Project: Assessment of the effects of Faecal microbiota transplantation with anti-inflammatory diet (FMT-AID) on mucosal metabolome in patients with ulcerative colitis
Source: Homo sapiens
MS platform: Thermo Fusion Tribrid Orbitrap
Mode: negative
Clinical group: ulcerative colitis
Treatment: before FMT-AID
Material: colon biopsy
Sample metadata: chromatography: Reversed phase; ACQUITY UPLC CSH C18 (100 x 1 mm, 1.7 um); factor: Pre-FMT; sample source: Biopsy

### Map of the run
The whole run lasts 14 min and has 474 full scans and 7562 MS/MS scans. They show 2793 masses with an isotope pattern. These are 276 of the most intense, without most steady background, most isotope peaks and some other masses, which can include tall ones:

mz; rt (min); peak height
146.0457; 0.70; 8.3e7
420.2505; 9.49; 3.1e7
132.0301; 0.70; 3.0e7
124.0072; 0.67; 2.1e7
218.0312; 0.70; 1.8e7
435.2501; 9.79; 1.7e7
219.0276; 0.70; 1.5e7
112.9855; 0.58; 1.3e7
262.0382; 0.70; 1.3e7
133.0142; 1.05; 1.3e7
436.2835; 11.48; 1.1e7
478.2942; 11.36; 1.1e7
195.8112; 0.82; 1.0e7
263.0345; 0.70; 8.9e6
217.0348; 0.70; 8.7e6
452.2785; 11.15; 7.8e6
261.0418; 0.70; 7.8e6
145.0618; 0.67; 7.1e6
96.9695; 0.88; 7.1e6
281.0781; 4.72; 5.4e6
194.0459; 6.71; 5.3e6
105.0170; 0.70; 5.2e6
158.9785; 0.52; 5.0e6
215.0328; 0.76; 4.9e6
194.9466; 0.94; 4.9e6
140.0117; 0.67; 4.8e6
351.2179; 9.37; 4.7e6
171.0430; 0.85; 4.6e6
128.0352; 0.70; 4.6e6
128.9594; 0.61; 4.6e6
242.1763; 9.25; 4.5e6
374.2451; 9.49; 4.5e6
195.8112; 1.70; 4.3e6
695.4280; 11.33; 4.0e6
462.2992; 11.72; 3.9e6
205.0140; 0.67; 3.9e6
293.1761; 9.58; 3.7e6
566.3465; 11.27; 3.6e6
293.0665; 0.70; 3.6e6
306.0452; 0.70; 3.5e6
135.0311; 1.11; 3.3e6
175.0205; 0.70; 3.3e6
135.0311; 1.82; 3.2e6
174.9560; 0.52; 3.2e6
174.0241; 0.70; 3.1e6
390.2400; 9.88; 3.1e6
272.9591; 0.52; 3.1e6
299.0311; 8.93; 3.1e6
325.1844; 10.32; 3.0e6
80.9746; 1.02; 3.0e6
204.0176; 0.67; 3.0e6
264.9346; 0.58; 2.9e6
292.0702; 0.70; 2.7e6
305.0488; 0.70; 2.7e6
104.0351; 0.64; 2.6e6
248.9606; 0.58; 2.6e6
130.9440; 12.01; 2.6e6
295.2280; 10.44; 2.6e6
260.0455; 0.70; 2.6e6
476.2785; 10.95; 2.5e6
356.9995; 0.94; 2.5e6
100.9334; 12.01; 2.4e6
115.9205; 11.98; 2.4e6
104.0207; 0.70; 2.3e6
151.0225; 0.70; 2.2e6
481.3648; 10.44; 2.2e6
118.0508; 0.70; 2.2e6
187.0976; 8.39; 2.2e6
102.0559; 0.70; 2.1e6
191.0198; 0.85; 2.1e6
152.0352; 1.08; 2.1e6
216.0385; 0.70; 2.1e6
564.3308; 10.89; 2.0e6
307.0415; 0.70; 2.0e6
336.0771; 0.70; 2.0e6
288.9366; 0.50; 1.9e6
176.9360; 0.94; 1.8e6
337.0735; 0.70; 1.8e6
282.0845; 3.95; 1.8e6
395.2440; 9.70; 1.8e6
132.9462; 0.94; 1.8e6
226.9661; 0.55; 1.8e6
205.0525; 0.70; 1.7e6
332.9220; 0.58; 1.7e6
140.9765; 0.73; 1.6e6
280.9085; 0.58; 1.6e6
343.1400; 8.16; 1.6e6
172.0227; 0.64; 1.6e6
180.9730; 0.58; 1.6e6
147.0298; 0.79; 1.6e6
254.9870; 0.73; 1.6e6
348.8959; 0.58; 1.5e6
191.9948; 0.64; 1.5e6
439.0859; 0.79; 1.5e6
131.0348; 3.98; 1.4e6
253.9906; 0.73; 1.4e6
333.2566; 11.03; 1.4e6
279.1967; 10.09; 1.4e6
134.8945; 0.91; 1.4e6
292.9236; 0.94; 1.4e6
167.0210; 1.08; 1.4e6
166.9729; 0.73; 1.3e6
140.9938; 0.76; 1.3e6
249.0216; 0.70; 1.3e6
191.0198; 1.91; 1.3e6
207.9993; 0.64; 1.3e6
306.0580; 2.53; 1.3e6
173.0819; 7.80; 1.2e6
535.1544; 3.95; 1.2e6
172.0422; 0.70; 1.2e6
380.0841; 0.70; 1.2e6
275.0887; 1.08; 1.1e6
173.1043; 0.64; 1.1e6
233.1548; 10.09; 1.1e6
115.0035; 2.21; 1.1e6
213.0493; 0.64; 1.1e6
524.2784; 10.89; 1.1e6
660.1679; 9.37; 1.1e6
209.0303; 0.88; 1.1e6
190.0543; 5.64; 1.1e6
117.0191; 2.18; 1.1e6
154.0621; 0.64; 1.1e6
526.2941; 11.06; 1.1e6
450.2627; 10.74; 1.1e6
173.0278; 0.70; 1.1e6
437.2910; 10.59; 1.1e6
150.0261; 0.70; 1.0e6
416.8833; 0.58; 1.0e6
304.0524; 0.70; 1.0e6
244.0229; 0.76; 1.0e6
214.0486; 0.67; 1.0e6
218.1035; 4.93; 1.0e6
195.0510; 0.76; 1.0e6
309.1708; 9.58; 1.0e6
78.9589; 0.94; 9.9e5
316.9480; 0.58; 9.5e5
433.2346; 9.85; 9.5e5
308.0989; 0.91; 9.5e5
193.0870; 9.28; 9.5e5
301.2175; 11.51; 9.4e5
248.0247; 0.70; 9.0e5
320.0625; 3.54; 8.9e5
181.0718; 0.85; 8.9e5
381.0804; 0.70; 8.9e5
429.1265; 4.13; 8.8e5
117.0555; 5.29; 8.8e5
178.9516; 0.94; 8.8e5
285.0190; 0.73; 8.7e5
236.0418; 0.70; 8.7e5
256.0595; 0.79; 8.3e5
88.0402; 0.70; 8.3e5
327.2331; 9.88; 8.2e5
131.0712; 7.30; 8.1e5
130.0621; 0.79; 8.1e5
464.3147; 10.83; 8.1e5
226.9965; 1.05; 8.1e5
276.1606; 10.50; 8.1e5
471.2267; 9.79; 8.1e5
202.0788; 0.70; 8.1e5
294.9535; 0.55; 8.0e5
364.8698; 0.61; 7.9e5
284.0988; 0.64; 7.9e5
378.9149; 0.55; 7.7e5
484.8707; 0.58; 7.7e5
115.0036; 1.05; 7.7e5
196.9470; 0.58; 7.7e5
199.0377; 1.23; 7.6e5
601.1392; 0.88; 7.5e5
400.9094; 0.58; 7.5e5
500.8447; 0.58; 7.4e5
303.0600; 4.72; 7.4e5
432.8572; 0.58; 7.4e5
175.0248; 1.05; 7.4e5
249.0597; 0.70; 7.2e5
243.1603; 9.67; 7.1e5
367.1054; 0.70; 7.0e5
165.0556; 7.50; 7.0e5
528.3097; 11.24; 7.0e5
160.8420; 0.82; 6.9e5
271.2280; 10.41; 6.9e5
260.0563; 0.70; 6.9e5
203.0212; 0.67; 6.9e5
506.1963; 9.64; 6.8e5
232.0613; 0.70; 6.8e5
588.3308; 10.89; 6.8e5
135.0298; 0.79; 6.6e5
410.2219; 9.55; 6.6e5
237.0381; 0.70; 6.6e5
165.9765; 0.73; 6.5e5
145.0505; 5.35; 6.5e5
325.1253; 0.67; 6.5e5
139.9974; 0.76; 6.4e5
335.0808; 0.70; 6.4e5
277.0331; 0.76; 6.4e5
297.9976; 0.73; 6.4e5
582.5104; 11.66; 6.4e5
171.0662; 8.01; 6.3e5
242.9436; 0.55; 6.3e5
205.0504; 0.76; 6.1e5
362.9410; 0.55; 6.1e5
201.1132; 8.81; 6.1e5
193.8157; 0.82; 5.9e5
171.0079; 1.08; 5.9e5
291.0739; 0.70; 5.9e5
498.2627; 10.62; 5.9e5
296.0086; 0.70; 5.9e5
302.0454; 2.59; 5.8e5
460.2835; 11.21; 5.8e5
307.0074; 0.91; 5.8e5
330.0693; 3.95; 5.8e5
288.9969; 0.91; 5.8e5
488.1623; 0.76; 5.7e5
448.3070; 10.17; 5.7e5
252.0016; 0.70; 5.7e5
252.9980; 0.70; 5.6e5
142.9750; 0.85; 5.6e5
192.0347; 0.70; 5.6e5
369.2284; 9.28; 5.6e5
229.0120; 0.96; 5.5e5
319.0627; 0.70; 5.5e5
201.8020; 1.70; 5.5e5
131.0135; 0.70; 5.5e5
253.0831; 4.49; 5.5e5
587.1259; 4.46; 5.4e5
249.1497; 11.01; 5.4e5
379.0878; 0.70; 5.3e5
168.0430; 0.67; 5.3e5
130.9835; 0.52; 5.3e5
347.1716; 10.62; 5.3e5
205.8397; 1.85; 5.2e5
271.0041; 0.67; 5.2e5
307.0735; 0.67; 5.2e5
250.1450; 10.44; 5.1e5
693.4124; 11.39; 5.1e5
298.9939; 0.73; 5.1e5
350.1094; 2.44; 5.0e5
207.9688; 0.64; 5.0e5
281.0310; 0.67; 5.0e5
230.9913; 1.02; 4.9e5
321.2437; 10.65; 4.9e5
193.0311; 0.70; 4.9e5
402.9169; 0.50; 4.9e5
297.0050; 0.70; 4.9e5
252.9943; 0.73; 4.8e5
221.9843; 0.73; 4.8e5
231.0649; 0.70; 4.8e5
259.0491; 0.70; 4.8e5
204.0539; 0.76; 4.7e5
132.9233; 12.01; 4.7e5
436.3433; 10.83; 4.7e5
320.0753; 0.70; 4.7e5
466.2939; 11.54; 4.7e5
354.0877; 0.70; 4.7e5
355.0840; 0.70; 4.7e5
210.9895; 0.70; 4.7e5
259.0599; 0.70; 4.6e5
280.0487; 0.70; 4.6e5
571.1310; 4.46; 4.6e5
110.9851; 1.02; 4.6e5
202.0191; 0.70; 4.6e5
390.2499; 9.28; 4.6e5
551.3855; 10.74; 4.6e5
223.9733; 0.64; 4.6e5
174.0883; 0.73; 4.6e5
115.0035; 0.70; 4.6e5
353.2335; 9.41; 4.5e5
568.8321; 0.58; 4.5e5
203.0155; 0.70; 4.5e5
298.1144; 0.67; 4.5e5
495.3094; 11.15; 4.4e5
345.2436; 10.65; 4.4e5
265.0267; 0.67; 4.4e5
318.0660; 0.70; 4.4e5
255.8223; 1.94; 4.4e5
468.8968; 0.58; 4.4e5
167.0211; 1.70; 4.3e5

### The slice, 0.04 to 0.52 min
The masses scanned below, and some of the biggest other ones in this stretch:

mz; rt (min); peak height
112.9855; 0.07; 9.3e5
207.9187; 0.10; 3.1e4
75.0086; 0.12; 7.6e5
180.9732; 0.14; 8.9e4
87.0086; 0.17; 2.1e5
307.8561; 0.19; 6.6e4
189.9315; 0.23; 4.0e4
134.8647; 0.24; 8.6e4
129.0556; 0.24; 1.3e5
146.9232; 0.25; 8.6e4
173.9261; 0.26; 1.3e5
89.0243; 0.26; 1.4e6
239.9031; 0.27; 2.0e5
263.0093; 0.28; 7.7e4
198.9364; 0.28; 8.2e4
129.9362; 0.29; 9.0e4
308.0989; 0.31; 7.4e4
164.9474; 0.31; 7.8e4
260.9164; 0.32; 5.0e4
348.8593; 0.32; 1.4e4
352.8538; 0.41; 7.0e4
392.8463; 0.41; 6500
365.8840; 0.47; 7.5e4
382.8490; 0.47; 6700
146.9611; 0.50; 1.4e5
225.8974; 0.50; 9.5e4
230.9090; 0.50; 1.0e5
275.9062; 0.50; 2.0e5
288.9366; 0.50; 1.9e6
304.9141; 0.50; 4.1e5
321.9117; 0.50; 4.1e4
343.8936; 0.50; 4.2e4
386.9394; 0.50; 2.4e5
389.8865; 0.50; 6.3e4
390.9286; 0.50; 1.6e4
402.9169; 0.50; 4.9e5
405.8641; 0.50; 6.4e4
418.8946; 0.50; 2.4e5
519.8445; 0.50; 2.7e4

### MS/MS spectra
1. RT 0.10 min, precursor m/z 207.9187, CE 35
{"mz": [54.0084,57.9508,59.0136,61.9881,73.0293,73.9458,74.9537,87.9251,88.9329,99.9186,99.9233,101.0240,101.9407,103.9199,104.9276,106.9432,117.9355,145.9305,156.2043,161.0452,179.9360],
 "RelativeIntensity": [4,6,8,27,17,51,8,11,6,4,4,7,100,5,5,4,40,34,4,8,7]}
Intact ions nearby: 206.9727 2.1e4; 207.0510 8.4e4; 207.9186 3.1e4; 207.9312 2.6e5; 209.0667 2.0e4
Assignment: Likely inorganic or metal-containing ion. (p = 0.80) The spectrum may be mixed.

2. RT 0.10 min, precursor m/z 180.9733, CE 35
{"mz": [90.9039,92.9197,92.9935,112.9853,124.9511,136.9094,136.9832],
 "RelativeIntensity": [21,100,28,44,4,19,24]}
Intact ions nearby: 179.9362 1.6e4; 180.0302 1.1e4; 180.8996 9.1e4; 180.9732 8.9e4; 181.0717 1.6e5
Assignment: Likely inorganic or metal-containing ion. (p = 0.80) The spectrum may be mixed.

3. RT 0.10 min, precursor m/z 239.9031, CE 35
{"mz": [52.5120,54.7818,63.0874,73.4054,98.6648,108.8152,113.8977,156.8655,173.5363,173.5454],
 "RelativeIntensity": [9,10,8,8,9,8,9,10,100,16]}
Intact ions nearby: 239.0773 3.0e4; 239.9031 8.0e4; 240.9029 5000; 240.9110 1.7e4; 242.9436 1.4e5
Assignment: Probably not a sample metabolite as such: iron adduct ion, FeC3H4O7S-. A better scan would help confirm this. (p = 0.70)

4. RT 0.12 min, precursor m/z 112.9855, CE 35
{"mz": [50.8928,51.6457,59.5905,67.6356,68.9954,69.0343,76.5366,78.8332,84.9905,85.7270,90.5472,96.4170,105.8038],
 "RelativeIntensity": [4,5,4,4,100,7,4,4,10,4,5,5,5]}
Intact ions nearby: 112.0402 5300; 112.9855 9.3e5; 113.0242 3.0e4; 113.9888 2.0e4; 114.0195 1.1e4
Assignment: Precursor loses CO to 84.9905, CO2 to 68.9954. [M-H]- of C2HF3O2, probably Trifluoroacetic acid, O=C(O)C(F)(F)F. (p = 0.81). Class: Carboxylic acids and derivatives.
Possible structures for C2HF3O2 [M-H]- (probability): Trifluoroacetic acid, O=C(O)C(F)(F)F, p=81% | other, p=19%

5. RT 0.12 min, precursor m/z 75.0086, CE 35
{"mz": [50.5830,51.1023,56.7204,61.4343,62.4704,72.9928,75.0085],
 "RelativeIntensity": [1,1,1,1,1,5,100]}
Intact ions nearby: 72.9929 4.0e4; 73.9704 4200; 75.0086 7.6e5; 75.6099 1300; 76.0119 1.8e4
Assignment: Composition C2H3O3-; not identified further. A better scan would help confirm this.

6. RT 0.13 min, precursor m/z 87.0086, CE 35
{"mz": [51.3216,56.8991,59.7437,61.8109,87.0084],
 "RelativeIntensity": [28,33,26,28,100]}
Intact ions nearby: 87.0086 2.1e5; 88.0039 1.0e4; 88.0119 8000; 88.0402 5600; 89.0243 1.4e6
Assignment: Best ion formula, uncertain: C3H3O3-. This ion alone may not settle the call. Some main peaks are unassigned, so the spectrum may be mixed.

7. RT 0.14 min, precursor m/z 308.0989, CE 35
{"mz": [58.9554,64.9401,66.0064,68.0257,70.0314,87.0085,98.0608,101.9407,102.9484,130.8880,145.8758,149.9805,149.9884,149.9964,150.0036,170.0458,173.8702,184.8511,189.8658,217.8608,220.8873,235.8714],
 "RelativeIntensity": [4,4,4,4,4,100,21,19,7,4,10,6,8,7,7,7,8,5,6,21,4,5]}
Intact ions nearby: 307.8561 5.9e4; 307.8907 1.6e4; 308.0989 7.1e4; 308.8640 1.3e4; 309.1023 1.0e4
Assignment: [M-H]- of C11H19NO9; best candidate, uncertain: N-acetylneuraminate, CC(=O)NC1C(O)CC(O)(C(=O)O)OC1C(O)C(O)CO. (p = 0.55) Class: Organooxygen compounds. The spectrum may be mixed.
Possible structures for C11H19NO9 [M-H]- (probability): N-acetylneuraminate, CC(=O)NC1C(O)CC(O)(C(=O)O)OC1C(O)C(O)CO, p=55% | Aceneuramic acid, CC(=O)NC(C(O)CC(=O)C(=O)O)C(O)C(O)C(O)CO, p=10% | other, p=35%

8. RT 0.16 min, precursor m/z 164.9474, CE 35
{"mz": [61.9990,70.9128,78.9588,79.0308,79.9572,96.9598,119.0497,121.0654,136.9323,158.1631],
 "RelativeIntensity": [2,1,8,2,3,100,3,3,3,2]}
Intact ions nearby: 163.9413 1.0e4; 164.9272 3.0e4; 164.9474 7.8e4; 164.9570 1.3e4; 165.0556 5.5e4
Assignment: Likely inorganic or metal-containing ion. (p = 0.80) The spectrum may be mixed.

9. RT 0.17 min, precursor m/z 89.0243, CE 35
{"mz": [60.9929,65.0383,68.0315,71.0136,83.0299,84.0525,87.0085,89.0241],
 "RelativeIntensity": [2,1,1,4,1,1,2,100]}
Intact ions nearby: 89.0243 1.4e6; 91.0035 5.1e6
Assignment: Precursor loses H2O to 71.0136, C2H4 to 60.9929. [M-H]- of C3H6O3, probably Lactic acid, CC(O)C(=O)O.

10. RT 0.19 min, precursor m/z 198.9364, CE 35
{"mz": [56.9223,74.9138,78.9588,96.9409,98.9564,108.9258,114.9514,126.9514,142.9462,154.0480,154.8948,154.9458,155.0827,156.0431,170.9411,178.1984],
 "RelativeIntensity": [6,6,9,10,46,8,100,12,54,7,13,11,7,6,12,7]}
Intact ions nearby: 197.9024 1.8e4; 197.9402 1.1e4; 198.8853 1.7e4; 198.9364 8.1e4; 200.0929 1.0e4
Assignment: Likely inorganic or metal-containing ion. (p = 0.80)

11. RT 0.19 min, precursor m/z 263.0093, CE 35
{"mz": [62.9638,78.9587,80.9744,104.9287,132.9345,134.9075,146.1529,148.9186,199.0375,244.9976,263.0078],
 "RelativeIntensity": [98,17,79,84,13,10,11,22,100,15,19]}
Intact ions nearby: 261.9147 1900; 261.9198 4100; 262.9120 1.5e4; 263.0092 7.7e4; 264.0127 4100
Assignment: Precursor loses H2O to 244.9976. Assigned ions: 244.9976 C5H11O7P2-, 80.9744 H2O3P-, 78.9587 O3P-. Ion C5H13O8P2-, likely [M-H]- of C5H14O8P2; structure open.

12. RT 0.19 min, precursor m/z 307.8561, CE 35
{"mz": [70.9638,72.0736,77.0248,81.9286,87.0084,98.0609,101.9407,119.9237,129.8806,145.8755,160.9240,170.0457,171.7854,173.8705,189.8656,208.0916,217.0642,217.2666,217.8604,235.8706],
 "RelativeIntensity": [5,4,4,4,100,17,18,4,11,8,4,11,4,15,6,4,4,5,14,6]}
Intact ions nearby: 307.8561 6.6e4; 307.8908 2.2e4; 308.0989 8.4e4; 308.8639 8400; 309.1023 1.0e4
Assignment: Likely inorganic or metal-containing ion. (p = 0.80) The spectrum may be mixed.

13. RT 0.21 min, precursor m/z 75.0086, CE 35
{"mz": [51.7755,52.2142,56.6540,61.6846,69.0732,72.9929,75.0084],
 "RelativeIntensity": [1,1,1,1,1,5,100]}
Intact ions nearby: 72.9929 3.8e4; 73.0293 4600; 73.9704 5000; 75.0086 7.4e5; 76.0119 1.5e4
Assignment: Composition C2H3O3-; not identified further. A better scan would help confirm this.

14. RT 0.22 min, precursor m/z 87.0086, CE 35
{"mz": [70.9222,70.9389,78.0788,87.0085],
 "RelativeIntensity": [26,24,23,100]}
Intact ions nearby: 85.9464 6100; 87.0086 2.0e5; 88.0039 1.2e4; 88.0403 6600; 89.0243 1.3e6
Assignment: Best ion formula, uncertain: C3H3O3-. This ion alone may not settle the call.

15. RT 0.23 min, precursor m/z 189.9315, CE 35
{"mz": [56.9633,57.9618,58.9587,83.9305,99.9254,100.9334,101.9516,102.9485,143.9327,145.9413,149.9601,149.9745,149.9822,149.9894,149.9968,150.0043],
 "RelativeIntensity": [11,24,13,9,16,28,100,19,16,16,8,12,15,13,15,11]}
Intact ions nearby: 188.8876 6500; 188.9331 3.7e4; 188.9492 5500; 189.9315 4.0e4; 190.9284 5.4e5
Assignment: Likely inorganic or metal-containing ion. (p = 0.80)

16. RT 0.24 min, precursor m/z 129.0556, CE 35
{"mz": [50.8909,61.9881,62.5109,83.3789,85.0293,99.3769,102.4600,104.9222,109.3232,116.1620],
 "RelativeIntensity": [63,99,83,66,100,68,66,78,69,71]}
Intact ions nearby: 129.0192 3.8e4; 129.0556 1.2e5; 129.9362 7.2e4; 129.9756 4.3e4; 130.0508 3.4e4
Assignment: Best ion formula, uncertain: C6H9O3-. Some main peaks are unassigned, so the spectrum may be mixed.

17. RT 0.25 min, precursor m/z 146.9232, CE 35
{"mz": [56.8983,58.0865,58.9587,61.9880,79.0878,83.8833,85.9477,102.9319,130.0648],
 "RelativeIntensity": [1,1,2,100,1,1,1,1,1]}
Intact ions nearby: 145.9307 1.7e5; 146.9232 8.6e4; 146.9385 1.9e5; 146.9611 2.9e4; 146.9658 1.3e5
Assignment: Likely inorganic or metal-containing ion. A better scan would help confirm this. (p = 0.77) The spectrum may be mixed.

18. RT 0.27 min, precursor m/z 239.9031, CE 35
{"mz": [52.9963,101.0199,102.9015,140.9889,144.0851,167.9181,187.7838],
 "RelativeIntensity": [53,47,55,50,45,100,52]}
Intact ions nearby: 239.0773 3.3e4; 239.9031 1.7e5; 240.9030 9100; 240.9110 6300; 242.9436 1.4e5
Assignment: Likely inorganic or metal-containing ion. A better scan would help confirm this. (p = 0.78)

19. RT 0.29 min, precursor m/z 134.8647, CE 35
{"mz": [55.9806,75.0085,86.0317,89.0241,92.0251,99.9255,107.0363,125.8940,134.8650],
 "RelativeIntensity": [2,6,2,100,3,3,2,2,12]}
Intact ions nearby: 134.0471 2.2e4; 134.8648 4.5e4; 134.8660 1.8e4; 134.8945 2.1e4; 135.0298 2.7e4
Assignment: Formula: undetermined. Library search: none. The spectrum may be mixed.

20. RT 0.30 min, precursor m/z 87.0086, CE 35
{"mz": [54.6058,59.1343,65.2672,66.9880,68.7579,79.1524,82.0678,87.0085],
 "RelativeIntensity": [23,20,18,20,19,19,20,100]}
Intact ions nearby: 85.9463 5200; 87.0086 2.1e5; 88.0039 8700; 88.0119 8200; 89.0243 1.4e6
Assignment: Best ion formula, uncertain: C3H3O3-. This ion alone may not settle the call. Some main peaks are unassigned, so the spectrum may be mixed.

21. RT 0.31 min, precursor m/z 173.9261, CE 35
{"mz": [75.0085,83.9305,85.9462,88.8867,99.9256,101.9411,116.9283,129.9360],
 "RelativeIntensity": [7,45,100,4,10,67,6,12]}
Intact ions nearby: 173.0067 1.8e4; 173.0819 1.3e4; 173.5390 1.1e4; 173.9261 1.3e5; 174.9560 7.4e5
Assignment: Likely inorganic or metal-containing ion. (p = 0.80)

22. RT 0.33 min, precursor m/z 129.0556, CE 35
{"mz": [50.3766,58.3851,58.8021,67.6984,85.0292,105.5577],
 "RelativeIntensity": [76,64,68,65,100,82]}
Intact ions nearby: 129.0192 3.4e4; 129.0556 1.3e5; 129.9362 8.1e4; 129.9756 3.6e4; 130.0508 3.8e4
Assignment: Composition C6H9O3-; not identified further. A better scan would help confirm this. Some main peaks are unassigned, so the spectrum may be mixed.

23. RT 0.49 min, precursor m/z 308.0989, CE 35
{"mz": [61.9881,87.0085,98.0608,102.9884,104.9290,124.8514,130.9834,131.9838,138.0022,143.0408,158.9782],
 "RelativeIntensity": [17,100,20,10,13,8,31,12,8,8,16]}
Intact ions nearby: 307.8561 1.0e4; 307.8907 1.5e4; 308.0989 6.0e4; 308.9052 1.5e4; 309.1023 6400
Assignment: Composition C11H18NO9-; not identified further. (p = 1.00) Class: Organooxygen compounds.

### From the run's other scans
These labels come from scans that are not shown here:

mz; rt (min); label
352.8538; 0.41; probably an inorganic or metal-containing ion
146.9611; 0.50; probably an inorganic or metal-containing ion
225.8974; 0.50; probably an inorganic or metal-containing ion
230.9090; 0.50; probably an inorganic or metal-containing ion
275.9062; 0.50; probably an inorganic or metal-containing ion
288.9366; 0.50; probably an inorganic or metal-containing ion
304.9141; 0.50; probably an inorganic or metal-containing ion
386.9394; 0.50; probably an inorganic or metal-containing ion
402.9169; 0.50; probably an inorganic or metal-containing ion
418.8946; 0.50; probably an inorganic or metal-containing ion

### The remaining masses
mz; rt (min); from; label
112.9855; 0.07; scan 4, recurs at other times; likely Trifluoroacetic acid, C2HF3O2 [M-H]-, usually a lab contaminant (perhaps background, or a peak's tail)
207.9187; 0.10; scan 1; probably an inorganic or metal-containing ion
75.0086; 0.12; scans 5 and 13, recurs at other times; probably C2H3O3- (perhaps background, or a peak's tail)
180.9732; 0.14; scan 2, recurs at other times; probably an inorganic or metal-containing ion (perhaps background, or a peak's tail)
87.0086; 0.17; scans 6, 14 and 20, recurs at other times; tentatively C3H3O3- (the spectrum may be mixed) (perhaps background, or a peak's tail)
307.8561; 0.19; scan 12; probably an inorganic or metal-containing ion
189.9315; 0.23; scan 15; probably an inorganic or metal-containing ion
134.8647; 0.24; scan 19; not assigned
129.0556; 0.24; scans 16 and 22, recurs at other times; tentatively C6H9O3- (the spectrum may be mixed) (perhaps background, or a peak's tail)
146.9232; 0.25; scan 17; probably an inorganic or metal-containing ion
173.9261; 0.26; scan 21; probably an inorganic or metal-containing ion
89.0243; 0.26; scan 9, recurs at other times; likely Lactic acid, C3H6O3 [M-H]- (perhaps background, or a peak's tail)
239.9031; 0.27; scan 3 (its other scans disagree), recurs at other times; probably an iron adduct ion (perhaps background, or a peak's tail)
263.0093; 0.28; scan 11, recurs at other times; probably C5H14O8P2 [M-H]- (perhaps background, or a peak's tail)
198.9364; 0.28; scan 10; probably an inorganic or metal-containing ion
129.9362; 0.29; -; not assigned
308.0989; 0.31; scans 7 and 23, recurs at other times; tentatively N-acetylneuraminate, C11H19NO9 [M-H]- (the spectrum may be mixed) (perhaps background, or a peak's tail)
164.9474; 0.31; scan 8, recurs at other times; probably an inorganic or metal-containing ion (perhaps background, or a peak's tail)
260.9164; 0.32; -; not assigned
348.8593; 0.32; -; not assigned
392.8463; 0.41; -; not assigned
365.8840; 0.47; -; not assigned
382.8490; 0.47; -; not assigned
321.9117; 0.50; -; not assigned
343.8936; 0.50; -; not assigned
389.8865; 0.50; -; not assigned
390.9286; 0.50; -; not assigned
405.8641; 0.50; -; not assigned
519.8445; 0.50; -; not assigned